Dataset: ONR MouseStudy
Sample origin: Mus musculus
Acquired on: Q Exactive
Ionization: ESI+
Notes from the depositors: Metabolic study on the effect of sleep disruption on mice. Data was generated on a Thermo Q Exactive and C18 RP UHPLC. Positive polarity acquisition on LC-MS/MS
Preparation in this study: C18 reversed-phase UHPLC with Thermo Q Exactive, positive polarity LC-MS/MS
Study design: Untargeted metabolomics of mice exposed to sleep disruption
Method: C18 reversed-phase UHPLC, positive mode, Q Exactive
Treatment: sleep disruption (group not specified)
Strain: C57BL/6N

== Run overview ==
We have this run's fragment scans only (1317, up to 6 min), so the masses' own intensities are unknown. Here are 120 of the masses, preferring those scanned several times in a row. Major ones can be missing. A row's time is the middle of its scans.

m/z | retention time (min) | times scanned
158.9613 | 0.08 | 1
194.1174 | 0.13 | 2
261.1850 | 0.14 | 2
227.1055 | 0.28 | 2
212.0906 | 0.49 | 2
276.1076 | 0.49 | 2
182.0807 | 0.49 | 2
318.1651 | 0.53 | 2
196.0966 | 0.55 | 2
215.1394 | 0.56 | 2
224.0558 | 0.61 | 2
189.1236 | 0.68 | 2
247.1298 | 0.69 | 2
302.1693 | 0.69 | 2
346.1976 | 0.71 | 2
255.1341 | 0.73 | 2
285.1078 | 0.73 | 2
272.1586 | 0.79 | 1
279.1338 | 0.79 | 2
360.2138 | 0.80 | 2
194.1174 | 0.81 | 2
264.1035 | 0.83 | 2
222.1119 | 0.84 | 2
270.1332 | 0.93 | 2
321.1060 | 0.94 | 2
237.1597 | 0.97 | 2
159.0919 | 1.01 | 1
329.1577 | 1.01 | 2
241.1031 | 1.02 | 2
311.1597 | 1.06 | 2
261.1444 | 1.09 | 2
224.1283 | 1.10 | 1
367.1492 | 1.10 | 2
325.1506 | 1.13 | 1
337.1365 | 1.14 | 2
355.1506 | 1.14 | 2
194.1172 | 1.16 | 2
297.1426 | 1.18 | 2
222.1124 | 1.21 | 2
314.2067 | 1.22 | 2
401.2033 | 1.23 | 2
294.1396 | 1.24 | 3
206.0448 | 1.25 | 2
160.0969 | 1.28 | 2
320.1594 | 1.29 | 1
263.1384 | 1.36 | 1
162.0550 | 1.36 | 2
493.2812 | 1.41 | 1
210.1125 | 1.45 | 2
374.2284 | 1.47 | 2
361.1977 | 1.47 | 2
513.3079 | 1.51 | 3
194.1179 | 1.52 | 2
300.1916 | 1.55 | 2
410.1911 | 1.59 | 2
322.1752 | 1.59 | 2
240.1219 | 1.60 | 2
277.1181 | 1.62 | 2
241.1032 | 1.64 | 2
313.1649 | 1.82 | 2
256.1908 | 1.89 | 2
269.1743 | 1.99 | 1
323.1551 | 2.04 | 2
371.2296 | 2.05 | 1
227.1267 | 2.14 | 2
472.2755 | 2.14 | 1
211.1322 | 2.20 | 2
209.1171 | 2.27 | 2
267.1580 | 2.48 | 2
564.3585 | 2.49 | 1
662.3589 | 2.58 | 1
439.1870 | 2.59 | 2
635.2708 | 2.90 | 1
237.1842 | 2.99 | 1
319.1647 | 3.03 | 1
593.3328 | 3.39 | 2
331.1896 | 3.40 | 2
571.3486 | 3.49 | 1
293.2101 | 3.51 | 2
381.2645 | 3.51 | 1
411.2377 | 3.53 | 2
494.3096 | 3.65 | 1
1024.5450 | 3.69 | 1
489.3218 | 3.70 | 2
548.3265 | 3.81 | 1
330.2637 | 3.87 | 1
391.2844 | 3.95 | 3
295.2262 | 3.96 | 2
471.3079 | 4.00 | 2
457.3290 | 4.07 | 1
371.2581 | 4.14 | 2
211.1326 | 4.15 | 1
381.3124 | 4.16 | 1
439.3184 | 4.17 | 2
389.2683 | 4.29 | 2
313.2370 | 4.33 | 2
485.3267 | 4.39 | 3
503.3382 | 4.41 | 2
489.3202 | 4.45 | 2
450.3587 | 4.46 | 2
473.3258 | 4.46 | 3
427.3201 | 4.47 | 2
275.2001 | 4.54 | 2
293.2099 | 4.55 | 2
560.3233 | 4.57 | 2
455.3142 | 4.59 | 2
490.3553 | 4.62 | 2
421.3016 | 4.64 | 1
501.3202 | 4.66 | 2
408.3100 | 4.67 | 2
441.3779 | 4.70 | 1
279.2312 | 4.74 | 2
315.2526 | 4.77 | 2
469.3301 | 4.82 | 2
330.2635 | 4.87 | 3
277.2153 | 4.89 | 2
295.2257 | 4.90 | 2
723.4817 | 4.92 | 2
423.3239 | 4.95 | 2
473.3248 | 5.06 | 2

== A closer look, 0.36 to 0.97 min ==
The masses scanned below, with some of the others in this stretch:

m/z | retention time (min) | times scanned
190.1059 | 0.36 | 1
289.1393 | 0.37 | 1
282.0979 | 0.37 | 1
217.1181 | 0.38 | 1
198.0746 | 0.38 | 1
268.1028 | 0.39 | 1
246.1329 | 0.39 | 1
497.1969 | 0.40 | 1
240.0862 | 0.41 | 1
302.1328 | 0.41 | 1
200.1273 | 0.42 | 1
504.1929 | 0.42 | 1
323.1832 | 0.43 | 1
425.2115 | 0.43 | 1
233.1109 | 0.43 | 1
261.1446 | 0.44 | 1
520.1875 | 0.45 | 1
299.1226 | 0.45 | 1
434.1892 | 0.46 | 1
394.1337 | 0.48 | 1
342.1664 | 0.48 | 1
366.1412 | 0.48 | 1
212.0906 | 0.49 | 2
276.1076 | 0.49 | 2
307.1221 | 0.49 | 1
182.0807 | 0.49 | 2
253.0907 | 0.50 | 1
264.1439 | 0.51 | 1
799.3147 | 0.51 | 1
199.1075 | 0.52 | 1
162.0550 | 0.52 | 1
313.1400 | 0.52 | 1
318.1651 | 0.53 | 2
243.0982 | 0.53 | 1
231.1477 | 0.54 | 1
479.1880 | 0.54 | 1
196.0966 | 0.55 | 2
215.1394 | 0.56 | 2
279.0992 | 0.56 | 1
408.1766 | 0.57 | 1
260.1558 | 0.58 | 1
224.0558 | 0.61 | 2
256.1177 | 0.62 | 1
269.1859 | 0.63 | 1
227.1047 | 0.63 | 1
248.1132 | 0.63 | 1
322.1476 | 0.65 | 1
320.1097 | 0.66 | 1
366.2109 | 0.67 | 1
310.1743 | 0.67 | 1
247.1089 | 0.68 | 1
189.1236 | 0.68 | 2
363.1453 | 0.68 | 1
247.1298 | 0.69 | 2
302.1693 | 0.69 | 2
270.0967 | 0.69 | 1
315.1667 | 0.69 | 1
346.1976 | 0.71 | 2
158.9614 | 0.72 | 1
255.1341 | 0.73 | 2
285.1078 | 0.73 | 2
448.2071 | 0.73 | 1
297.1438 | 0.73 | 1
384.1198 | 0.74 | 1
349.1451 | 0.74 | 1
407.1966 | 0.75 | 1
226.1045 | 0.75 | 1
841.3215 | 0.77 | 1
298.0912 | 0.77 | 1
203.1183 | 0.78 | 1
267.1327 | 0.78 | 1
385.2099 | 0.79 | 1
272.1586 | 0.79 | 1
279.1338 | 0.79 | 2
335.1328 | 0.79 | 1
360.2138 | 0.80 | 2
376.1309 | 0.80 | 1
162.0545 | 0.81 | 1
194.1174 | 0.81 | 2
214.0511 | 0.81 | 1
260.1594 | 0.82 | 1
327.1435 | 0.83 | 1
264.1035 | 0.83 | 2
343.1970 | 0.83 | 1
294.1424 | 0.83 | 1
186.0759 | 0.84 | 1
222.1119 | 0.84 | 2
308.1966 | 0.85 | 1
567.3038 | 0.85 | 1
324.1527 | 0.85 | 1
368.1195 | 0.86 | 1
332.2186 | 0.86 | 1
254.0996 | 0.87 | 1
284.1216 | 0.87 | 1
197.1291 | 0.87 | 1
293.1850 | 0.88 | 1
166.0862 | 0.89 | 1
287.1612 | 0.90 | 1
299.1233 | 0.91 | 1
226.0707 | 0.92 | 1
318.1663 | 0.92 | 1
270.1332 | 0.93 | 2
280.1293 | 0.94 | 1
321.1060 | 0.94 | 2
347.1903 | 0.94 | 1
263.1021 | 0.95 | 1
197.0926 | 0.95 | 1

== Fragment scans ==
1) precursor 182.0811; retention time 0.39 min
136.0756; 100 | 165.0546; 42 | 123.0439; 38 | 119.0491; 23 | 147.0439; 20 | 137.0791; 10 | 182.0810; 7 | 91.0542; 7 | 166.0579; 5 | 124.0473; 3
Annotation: Putatively Tyrosine (C9H11NO3, [M+H]+): c1cc(O)ccc1CC(N)C(=O)O.
Fragment ions:
m/z 91.0542 C7H7+ (C2H5NO3 lost)
m/z 119.0491 C8H7O+ (CH5NO2 lost)
m/z 123.0439 C7H7O2+ (C2H5NO lost)
m/z 136.0756 C8H10NO+ (CH2O2 lost)
m/z 147.0439 C9H7O2+ (H2O + NH3 lost)
m/z 165.0546 C9H9O3+ (NH3 lost)
m/z 182.0810 C9H12NO3+ (precursor)

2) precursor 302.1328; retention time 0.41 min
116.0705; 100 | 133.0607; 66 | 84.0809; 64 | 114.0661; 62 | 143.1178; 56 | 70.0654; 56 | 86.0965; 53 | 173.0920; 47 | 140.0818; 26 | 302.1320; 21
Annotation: Low-mass fragments fit 173.0920 C7H13N2O3+, 140.0818 C6H10N3O+, 116.0705 C5H10NO2+, 114.0661 C4H8N3O+, 86.0965 C5H12N+, 84.0809 C5H10N+, 70.0654 C4H8N+. Tentative formulas, best first: C12H20N3O6+ 0.34.

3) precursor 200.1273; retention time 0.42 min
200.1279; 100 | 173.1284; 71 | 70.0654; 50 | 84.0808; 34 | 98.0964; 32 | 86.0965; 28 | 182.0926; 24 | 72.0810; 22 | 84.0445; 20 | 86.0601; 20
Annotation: Composition C10H18NO3+; not identified further.
Fragment ions:
m/z 70.0654 C4H8N+
m/z 72.0810 C4H10N+
m/z 84.0445 C4H6NO+
m/z 84.0808 C5H10N+
m/z 86.0601 C4H8NO+
m/z 86.0965 C5H12N+
m/z 98.0964 C6H12N+
m/z 200.1279 C10H18NO3+ (precursor)

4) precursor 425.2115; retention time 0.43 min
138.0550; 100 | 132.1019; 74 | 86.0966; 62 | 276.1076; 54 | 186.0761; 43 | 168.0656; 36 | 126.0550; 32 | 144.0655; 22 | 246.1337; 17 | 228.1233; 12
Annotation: Low-mass fragments fit 144.0655 C6H10NO3+, 138.0550 C7H8NO2+, 132.1019 C6H14NO2+, 126.0550 C6H8NO2+, 86.0966 C5H12N+.

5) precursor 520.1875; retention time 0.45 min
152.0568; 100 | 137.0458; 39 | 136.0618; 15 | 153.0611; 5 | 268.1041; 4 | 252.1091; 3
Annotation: Not annotated.

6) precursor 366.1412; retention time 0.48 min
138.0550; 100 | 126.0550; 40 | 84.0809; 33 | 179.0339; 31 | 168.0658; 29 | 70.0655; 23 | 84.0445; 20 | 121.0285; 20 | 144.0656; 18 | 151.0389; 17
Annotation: Best ion formula, uncertain: C14H24NO10+.
Fragment ions:
m/z 70.0655 C4H8N+
m/z 84.0445 C4H6NO+
m/z 84.0809 C5H10N+
m/z 121.0285 C7H5O2+
m/z 126.0550 C6H8NO2+
m/z 138.0550 C7H8NO2+
m/z 144.0656 C6H10NO3+
m/z 151.0389 C8H7O3+
m/z 168.0658 C8H10NO3+
m/z 179.0339 C9H7O4+

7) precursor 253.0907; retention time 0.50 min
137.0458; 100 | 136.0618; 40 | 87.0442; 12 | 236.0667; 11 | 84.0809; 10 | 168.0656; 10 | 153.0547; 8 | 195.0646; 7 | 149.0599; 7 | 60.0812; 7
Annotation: Low-mass fragments fit 153.0547 C8H9O3+, 87.0442 C4H7O2+, 60.0812 C3H10N+.

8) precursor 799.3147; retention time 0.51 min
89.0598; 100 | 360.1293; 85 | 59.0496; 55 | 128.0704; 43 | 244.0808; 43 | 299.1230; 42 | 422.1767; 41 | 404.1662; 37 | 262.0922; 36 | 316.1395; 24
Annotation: Low-mass fragments fit 89.0598 C4H9O2+, 59.0496 C3H7O+.

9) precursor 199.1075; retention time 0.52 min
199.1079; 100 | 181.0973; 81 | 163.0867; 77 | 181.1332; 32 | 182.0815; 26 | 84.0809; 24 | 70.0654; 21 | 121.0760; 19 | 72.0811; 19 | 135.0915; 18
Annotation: Appears at about the same time as scan 1, and together they fit one molecule, C9H11NO3, as [M+H]+ there and [M+NH4]+ here. That would make the ion C9H15N2O3+.
Fragment ions:
m/z 70.0654 C4H8N+
m/z 72.0811 C4H10N+
m/z 84.0809 C5H10N+
m/z 121.0760 C7H9N2+ (C2H6O3 lost)
m/z 135.0915 C8H11N2+ (CH2O2 + H2O lost)
m/z 163.0867 C9H11N2O+ (2 H2O lost)
m/z 181.0973 C9H13N2O2+ (H2O lost)
m/z 182.0815 C9H12NO3+ (NH3 lost)
m/z 199.1079 C9H15N2O3+ (precursor)
Possible structures for C9H14N2O3 [M+H]+ (probability):
2-Methyl-3-(2',3',4'-trihydroxybutyl)pyrazine, Cc1nccnc1CC(O)C(O)CO, p=0.08
4-(6-methylpyrazin-2-yl)butane-1,2,3-triol, Cc1cncc(CC(O)C(O)CO)n1, p=0.04
something else, p=0.88

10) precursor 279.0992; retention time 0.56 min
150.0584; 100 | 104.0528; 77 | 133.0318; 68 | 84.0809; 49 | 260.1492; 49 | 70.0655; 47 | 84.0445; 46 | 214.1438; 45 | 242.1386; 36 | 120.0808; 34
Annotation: [M+H]+ of C10H18N2O5S, probably gamma-Glutamylmethionine, CSCCC(NC(=O)CCC(N)C(=O)O)C(=O)O.
Fragment ions:
m/z 70.0655 C4H8N+
m/z 84.0445 C4H6NO+
m/z 84.0809 C5H10N+
m/z 104.0528 C4H10NS+
m/z 120.0808 C8H10N+
m/z 133.0318 C5H9O2S+
m/z 150.0584 C5H12NO2S+
Possible structures for C10H18N2O5S [M+H]+ (probability):
gamma-Glutamylmethionine, CSCCC(NC(=O)CCC(N)C(=O)O)C(=O)O, p=0.89
something else, p=0.11

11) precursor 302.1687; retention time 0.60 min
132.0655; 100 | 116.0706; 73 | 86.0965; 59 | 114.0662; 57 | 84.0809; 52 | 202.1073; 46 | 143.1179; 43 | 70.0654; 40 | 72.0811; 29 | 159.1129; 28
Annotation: Low-mass fragments fit 159.1129 C7H15N2O2+, 143.1179 C7H15N2O+, 132.0655 C5H10NO3+, 116.0706 C5H10NO2+, 86.0965 C5H12N+, 84.0809 C5H10N+, 72.0811 C4H10N+, 70.0654 C4H8N+.

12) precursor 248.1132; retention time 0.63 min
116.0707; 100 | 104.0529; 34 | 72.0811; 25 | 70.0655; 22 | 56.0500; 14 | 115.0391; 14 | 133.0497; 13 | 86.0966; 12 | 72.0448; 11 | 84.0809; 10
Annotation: Likely formula C10H17NO6 ([M+H]+, ion C10H18NO6+). Class: Carboxylic acids and derivatives.
Fragment ions:
m/z 56.0500 C3H6N+
m/z 70.0655 C4H8N+
m/z 72.0448 C3H6NO+
m/z 72.0811 C4H10N+
m/z 84.0809 C5H10N+
m/z 86.0966 C5H12N+
m/z 115.0391 C5H7O3+
m/z 116.0707 C5H10NO2+
m/z 133.0497 C5H9O4+
Possible structures for C10H17NO6 [M+H]+ (probability):
O=C(O)C1CCCN1C1OCC(O)C(O)C1O, p=0.11
O=C(O)C1CCCN1C1OC(CO)C(O)C1O (in silico), p=0.07
O=C(OC1C(CO)OC(O)C1O)C1CCCN1, p=0.05
something else, p=0.77

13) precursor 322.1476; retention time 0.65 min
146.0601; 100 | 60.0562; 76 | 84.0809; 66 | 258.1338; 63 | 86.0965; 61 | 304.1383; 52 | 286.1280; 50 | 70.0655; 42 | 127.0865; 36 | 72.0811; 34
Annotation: Best ion formula, uncertain: C13H24NO8+. This scan alone may not settle the call.
Fragment ions:
m/z 70.0655 C4H8N+
m/z 72.0811 C4H10N+
m/z 84.0809 C5H10N+
m/z 86.0965 C5H12N+
m/z 146.0601 C9H8NO+
m/z 258.1338 C12H20NO5+ (CH2O2 + H2O lost)
m/z 286.1280 C13H20NO6+ (2 H2O lost)
m/z 304.1383 C13H22NO7+ (H2O lost)

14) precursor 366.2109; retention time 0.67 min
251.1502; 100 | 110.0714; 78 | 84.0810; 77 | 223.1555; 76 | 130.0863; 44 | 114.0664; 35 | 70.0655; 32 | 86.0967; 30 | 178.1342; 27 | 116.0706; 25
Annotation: Low-mass fragments fit 130.0863 C6H12NO2+, 116.0706 C5H10NO2+, 86.0967 C5H12N+, 84.0810 C5H10N+, 70.0655 C4H8N+.

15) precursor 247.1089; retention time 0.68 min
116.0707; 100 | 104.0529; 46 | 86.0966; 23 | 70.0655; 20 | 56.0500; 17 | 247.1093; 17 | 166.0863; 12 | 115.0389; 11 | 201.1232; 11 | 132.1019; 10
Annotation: Low-mass fragments fit 115.0389 C5H7O3+, 70.0655 C4H8N+, 56.0500 C3H6N+.

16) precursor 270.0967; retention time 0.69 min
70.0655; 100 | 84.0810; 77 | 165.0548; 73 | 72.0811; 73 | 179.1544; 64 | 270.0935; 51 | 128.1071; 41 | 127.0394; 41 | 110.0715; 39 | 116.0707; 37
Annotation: Best ion formula, uncertain: C12H16NO6+.
Fragment ions:
m/z 70.0655 C4H8N+
m/z 72.0811 C4H10N+
m/z 84.0810 C5H10N+
m/z 116.0707 C5H10NO2+
m/z 127.0394 C6H7O3+
m/z 165.0548 C9H9O3+

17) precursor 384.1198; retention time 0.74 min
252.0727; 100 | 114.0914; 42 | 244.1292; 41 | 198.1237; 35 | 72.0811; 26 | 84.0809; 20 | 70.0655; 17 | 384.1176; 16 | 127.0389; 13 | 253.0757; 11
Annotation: Low-mass fragments fit 114.0914 C6H12NO+, 84.0809 C5H10N+, 72.0811 C4H10N+, 70.0655 C4H8N+.

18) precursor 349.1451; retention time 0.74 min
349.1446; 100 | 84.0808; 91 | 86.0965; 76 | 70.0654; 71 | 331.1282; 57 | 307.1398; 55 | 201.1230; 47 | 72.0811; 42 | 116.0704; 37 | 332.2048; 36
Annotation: Low-mass fragments fit 116.0704 C5H10NO2+, 86.0965 C5H12N+, 84.0808 C5H10N+, 72.0811 C4H10N+, 70.0654 C4H8N+.

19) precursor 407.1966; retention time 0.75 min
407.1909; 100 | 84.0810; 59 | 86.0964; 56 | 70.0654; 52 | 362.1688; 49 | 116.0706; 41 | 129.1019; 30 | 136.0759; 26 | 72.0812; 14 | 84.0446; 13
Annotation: Tentative formulas, best first: C24H27N2O4+ 0.74. The first would be C24H26N2O4 as [M+H]+. Assuming C24H27N2O4+: fragment formulas: 136.0759 C8H10NO+, 129.1019 C6H13N2O+, 116.0706 C5H10NO2+, 86.0964 C5H12N+, 84.0810 C5H10N+, 84.0446 C4H6NO+, 72.0812 C4H10N+, 70.0654 C4H8N+.

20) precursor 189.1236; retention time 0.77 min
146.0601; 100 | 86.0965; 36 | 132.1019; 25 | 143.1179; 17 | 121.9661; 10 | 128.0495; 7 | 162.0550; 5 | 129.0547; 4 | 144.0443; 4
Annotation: Likely formula C8H16N2O3 ([M+H]+, ion C8H17N2O3+). Much of the strong signal is not assigned to this ion.

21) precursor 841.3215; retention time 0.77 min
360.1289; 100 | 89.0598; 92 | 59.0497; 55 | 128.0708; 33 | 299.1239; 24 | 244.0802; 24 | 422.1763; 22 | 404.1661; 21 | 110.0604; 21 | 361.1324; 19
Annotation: Low-mass fragments fit 128.0708 C6H10NO2+, 110.0604 C6H8NO+, 89.0598 C4H9O2+, 59.0497 C3H7O+.

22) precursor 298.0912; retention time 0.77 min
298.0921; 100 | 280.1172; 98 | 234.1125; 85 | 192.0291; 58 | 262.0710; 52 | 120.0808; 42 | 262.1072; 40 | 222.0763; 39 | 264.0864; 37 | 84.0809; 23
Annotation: Likely formula C13H15NO7 ([M+H]+, ion C13H16NO7+). This scan alone may not settle the call.
Fragment ions:
m/z 84.0809 C5H10N+
m/z 120.0808 C8H10N+
m/z 192.0291 C9H6NO4+
m/z 222.0763 C11H12NO4+ (C2H4O3 lost)
m/z 262.0710 C13H12NO5+ (2 H2O lost)
m/z 298.0921 C13H16NO7+ (precursor)

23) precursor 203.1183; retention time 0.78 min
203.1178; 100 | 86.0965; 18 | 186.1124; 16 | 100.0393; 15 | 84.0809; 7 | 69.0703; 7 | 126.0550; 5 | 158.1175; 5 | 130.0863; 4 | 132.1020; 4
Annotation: Low-mass fragments fit 84.0809 C5H10N+, 69.0703 C5H9+.

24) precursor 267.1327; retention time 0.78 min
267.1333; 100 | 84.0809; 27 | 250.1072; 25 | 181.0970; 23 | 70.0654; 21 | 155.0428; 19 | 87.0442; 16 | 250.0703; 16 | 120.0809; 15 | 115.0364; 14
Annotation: Best ion formula, uncertain: C13H19N2O4+. This scan alone may not settle the call.
Fragment ions:
m/z 70.0654 C4H8N+
m/z 84.0809 C5H10N+
m/z 87.0442 C4H7O2+
m/z 120.0809 C8H10N+
m/z 181.0970 C9H13N2O2+ (C4H6O2 lost)
m/z 250.1072 C13H16NO4+ (NH3 lost)
m/z 267.1333 C13H19N2O4+ (precursor)
Possible structures for C13H18N2O4 [M+H]+ (probability):
2-(4-aminobutanoylamino)-3-(4-hydroxyphenyl)propanoic acid, NCCCC(=O)NC(Cc1ccc(O)cc1)C(=O)O, p=0.29
CC(CC(N)=O)NC(Cc1ccc(O)cc1)C(=O)O, p=0.07
something else, p=0.64

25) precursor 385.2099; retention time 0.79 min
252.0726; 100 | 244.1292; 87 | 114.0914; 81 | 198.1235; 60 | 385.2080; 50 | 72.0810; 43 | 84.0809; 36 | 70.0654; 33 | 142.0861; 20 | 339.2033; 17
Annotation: Losses from the precursor: CH2O2 to 339.2033. Low-mass fragments fit 114.0914 C6H12NO+, 84.0809 C5H10N+, 72.0810 C4H10N+, 70.0654 C4H8N+.

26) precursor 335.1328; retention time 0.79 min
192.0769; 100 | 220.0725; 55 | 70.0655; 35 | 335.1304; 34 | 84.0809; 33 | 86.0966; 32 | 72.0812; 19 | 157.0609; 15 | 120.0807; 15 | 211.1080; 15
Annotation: Low-mass fragments fit 157.0609 C6H9N2O3+, 120.0807 C8H10N+, 86.0966 C5H12N+, 84.0809 C5H10N+, 72.0812 C4H10N+, 70.0655 C4H8N+.

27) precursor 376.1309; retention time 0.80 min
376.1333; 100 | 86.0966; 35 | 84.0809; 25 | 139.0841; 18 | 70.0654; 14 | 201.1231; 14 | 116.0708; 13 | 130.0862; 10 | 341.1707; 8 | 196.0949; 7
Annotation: Low-mass fragments fit 116.0708 C5H10NO2+, 86.0966 C5H12N+, 84.0809 C5H10N+, 70.0654 C4H8N+.

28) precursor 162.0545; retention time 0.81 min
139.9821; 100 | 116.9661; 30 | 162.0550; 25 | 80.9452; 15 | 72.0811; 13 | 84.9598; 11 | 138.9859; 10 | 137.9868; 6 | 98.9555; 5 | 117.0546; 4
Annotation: Best ion formula, uncertain: C9H8NO2+. May be an in-source fragment. Much of the strong signal is not assigned to this ion.

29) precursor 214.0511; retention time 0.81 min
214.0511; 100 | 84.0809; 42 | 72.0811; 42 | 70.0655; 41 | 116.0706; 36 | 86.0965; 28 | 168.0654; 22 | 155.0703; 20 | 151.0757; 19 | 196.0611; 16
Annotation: No confident match or formula.

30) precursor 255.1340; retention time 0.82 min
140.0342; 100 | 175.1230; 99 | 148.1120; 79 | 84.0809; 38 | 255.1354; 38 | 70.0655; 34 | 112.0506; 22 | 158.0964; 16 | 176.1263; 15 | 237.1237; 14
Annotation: [M+H]+ of C12H18N2O4; a weak lead is pyrraline, NC(CCCCn1c(C=O)ccc1CO)C(=O)O or something close to it. Class: Carboxylic acids and derivatives.
Fragment ions:
m/z 70.0655 C4H8N+
m/z 84.0809 C5H10N+
m/z 140.0342 C6H6NO3+
m/z 148.1120 C10H14N+
m/z 158.0964 C11H12N+
m/z 175.1230 C11H15N2+ (CH4O4 lost)
m/z 237.1237 C12H17N2O3+ (H2O lost)
m/z 255.1354 C12H19N2O4+ (precursor)
Possible structures for C12H18N2O4 [M+H]+ (probability):
pyrraline, NC(CCCCn1c(C=O)ccc1CO)C(=O)O, p=0.19
something else, p=0.81

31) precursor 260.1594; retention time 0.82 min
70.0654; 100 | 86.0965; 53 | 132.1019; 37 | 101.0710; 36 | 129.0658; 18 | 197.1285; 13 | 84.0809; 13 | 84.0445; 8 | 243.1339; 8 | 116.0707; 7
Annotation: Likely formula C11H21N3O4 ([M+H]+, ion C11H22N3O4+).
Fragment ions:
m/z 70.0654 C4H8N+
m/z 84.0445 C4H6NO+
m/z 84.0809 C5H10N+
m/z 86.0965 C5H12N+
m/z 101.0710 C4H9N2O+
m/z 116.0707 C5H10NO2+
m/z 129.0658 C5H9N2O2+
m/z 132.1019 C6H14NO2+
m/z 197.1285 C10H17N2O2+ (CH5NO2 lost)
m/z 243.1339 C11H19N2O4+ (NH3 lost)

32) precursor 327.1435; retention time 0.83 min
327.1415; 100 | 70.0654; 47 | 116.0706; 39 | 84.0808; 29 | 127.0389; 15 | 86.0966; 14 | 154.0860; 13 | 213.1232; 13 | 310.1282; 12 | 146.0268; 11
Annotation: Low-mass fragments fit 116.0706 C5H10NO2+, 86.0966 C5H12N+, 84.0808 C5H10N+, 70.0654 C4H8N+.

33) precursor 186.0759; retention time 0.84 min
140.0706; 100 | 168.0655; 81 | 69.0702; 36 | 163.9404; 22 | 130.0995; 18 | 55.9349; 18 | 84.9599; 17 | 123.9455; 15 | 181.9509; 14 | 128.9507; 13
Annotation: Likely formula C8H11NO4 ([M+H]+, ion C8H12NO4+).
Fragment ions:
m/z 69.0702 C5H9+
m/z 140.0706 C7H10NO2+ (CH2O2 lost)
m/z 168.0655 C8H10NO3+ (H2O lost)

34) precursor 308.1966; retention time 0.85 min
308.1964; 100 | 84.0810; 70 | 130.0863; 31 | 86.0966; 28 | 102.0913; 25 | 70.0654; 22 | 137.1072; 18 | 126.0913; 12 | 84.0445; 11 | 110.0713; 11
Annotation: Best ion formula, uncertain: C16H26N3O3+. This scan alone may not settle the call.
Fragment ions:
m/z 70.0654 C4H8N+
m/z 84.0445 C4H6NO+
m/z 84.0810 C5H10N+
m/z 86.0966 C5H12N+
m/z 102.0913 C5H12NO+
m/z 110.0713 C5H8N3+
m/z 126.0913 C7H12NO+
m/z 130.0863 C6H12NO2+
m/z 137.1072 C8H13N2+
m/z 308.1964 C16H26N3O3+ (precursor)

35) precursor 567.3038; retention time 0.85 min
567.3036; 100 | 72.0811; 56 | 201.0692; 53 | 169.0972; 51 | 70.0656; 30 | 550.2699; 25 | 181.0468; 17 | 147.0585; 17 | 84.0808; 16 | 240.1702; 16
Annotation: Low-mass fragments fit 84.0808 C5H10N+, 72.0811 C4H10N+, 70.0656 C4H8N+.

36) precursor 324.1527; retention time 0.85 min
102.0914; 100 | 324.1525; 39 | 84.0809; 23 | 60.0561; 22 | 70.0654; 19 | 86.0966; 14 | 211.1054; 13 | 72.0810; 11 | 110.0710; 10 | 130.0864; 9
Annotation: Likely formula C13H23N3O5 ([M+Na]+, ion C13H23N3NaO5+). This ion alone may not settle the call.
Fragment ions:
m/z 70.0654 C4H8N+
m/z 72.0810 C4H10N+
m/z 84.0809 C5H10N+
m/z 86.0966 C5H12N+
m/z 102.0914 C5H12NO+
m/z 110.0710 C5H8N3+
m/z 130.0864 C6H12NO2+
m/z 211.1054 C8H16N2NaO3+
m/z 324.1525 C13H23N3NaO5+ (precursor)

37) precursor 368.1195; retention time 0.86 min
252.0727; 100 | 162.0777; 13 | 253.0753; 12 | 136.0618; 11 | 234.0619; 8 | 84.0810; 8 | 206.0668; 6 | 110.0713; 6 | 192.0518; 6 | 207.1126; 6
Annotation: Likely formula C14H17N5O7 ([M+H]+, ion C14H18N5O7+).
Fragment ions:
m/z 84.0810 C5H10N+
m/z 110.0713 C5H8N3+
m/z 136.0618 C5H6N5+
m/z 162.0777 C7H8N5+
m/z 192.0518 C7H6N5O2+
m/z 206.0668 C8H8N5O2+
m/z 207.1126 C11H15N2O2+
m/z 252.0727 C9H10N5O4+
Possible structures for C14H17N5O7 [M+H]+ (probability):
O=C(O)CC(Nc1ncnc2c1ncn2C1CC(O)C(CO)O1)C(=O)O (in silico), p=0.21
something else, p=0.79

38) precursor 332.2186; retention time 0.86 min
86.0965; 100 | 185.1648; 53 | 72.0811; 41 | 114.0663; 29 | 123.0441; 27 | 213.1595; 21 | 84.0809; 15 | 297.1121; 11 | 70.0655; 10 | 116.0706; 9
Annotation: Likely formula C15H29N3O5 ([M+H]+, ion C15H30N3O5+).
Fragment ions:
m/z 70.0655 C4H8N+
m/z 72.0811 C4H10N+
m/z 84.0809 C5H10N+
m/z 86.0965 C5H12N+
m/z 114.0663 C4H8N3O+
m/z 123.0441 C7H7O2+
m/z 185.1648 C10H21N2O+
m/z 213.1595 C11H21N2O2+
Possible structures for C15H29N3O5 [M+H]+ (probability):
Leu-Val-Thr, CC(C)CC(N)C(=O)NC(C(=O)NC(C(=O)O)C(C)O)C(C)C, p=0.08
Ile-Val-Thr, CCC(C)C(N)C(=O)NC(C(=O)NC(C(=O)O)C(C)O)C(C)C, p=0.03
something else, p=0.89

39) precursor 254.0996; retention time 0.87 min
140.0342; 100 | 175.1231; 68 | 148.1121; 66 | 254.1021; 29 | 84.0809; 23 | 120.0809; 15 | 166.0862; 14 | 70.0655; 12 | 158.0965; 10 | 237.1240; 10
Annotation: Likely formula C10H17NO5 ([M+Na]+, ion C10H17NNaO5+). This ion alone may not settle the call.
Fragment ions:
m/z 70.0655 C4H8N+
m/z 84.0809 C5H10N+
m/z 120.0809 C8H10N+
m/z 140.0342 C6H6NO3+
m/z 166.0862 C9H12NO2+
m/z 254.1021 C10H17NNaO5+ (precursor)

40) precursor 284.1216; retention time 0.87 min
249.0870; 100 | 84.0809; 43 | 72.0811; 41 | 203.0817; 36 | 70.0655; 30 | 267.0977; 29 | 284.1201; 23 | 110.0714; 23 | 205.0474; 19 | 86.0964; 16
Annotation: Low-mass fragments fit 86.0964 C5H12N+, 84.0809 C5H10N+, 72.0811 C4H10N+, 70.0655 C4H8N+.

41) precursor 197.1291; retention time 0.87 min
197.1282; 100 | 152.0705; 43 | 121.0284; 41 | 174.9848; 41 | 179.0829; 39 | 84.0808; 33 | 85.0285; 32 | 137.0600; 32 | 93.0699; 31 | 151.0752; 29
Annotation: Best ion formula, uncertain: C10H17N2O2+. This scan alone may not settle the call.
Fragment ions:
m/z 84.0808 C5H10N+
m/z 85.0285 C4H5O2+
m/z 93.0699 C7H9+
m/z 137.0600 C8H9O2+ (C2H8N2 lost)
m/z 151.0752 C9H11O2+ (CH6N2 lost)
m/z 152.0705 C8H10NO2+ (C2H7N lost)
m/z 197.1282 C10H17N2O2+ (precursor)

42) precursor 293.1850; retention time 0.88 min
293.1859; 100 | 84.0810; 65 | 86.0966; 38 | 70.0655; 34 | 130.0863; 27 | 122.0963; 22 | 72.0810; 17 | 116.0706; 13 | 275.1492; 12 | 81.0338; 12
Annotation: Best ion formula, uncertain: C16H25N2O3+.
Fragment ions:
m/z 70.0655 C4H8N+
m/z 72.0810 C4H10N+
m/z 81.0338 C5H5O+
m/z 84.0810 C5H10N+
m/z 86.0966 C5H12N+
m/z 116.0706 C5H10NO2+
m/z 122.0963 C8H12N+
m/z 130.0863 C6H12NO2+
m/z 293.1859 C16H25N2O3+ (precursor)

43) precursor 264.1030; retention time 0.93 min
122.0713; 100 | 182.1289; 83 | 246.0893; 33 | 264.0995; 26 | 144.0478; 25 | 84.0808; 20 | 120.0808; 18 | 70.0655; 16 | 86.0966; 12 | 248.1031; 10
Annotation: Low-mass fragments fit 86.0966 C5H12N+, 84.0808 C5H10N+, 70.0655 C4H8N+.

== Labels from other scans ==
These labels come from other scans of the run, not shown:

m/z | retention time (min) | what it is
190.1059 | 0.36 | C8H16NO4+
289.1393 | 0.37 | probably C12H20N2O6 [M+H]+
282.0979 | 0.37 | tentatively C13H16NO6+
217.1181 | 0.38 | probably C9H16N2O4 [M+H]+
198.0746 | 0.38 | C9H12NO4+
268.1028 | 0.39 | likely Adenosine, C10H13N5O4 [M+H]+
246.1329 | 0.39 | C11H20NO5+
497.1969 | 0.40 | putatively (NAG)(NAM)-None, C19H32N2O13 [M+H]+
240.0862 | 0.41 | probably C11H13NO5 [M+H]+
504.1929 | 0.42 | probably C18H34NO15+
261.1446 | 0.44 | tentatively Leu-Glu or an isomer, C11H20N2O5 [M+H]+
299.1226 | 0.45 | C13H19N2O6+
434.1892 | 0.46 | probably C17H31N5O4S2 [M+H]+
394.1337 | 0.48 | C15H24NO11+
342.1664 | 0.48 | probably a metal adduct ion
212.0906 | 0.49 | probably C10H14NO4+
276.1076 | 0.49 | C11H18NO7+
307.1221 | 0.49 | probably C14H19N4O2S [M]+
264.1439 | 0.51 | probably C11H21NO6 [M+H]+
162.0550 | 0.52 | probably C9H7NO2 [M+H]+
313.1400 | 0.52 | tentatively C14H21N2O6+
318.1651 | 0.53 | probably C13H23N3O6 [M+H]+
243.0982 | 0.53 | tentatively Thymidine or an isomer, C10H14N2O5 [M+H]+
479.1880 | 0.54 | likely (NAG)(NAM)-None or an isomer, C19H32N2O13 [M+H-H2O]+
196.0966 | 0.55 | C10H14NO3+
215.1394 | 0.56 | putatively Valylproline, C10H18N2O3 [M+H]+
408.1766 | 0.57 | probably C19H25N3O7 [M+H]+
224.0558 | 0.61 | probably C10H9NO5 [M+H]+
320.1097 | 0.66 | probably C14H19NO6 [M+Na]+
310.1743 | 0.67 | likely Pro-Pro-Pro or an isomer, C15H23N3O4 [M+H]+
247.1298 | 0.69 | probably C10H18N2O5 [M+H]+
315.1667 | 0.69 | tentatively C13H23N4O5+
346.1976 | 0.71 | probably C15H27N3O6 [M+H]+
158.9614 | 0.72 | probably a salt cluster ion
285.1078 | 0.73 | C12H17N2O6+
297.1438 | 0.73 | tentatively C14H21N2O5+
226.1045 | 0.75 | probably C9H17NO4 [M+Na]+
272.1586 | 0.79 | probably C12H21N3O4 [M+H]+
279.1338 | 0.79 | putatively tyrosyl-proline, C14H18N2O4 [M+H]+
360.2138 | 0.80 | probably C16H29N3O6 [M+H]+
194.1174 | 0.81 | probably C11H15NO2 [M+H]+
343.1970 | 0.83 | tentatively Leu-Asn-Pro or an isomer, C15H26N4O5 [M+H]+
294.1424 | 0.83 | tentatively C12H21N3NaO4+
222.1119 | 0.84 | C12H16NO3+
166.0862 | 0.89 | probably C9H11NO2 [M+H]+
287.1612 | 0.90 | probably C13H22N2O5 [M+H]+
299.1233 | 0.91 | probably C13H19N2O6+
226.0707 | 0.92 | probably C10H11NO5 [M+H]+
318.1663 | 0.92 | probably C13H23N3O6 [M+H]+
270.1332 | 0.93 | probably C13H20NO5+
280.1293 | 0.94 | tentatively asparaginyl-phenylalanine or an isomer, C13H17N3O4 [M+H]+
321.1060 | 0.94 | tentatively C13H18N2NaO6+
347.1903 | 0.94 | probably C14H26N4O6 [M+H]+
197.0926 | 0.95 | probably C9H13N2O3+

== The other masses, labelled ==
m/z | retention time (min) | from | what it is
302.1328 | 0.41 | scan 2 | not assigned
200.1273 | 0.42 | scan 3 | C10H18NO3+
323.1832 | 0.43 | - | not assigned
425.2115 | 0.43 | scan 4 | not assigned
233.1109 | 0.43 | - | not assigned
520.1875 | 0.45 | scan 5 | not assigned
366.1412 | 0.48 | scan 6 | tentatively C14H24NO10+
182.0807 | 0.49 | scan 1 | putatively Tyrosine, C9H11NO3 [M+H]+
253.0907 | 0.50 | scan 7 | not assigned
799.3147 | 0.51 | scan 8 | not assigned
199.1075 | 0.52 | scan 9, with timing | probably [M+NH4]+ of the molecule that gives 182.0807 (putatively Tyrosine)
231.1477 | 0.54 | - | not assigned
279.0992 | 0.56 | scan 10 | likely gamma-Glutamylmethionine, C10H18N2O5S [M+H]+
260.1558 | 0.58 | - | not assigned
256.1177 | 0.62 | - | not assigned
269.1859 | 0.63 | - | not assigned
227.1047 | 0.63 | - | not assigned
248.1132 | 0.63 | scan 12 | probably C10H17NO6 [M+H]+
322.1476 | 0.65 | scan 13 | tentatively C13H24NO8+
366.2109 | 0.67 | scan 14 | not assigned
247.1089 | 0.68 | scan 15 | not assigned
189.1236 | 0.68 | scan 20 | probably C8H16N2O3 [M+H]+ (the spectrum may be mixed)
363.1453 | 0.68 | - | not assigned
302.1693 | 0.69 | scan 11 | not assigned
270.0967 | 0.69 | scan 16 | tentatively C12H16NO6+
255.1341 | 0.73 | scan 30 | tentatively pyrraline or an isomer, C12H18N2O4 [M+H]+
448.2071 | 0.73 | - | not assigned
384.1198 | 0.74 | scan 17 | not assigned
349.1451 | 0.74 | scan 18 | not assigned
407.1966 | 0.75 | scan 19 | not assigned
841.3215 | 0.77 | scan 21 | not assigned
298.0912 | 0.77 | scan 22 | probably C13H15NO7 [M+H]+
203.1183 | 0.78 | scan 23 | not assigned
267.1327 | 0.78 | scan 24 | tentatively C13H19N2O4+
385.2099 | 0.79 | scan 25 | not assigned
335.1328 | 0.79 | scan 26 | not assigned
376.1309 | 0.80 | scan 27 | not assigned
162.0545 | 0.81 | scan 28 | tentatively C9H8NO2+ (the spectrum may be mixed)
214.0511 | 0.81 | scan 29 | not assigned
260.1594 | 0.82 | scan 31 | probably C11H21N3O4 [M+H]+
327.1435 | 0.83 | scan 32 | not assigned
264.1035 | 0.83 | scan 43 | not assigned
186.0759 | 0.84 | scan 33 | probably C8H11NO4 [M+H]+
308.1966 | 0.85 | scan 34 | tentatively C16H26N3O3+
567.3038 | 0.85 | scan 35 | not assigned
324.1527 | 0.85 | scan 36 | probably C13H23N3O5 [M+Na]+
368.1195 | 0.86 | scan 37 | probably C14H17N5O7 [M+H]+
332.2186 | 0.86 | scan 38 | probably C15H29N3O5 [M+H]+
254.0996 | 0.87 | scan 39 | probably C10H17NO5 [M+Na]+
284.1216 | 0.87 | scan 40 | not assigned
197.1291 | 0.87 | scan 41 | tentatively C10H17N2O2+
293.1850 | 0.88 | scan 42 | tentatively C16H25N2O3+
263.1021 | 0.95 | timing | probably [M+H-NH3]+ of the molecule that gives 280.1293 (tentatively asparaginyl-phenylalanine or an isomer)

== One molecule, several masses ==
- At 0.49 min, 2 masses probably come from one molecule, putatively Tyrosine (C9H11NO3): 182.0807 [M+H]+ and 199.1075 [M+NH4]+.
- At 0.94 min, 2 masses probably come from one molecule, tentatively asparaginyl-phenylalanine or an isomer (C13H17N3O4): 280.1293 [M+H]+ and 263.1021 [M+H-NH3]+.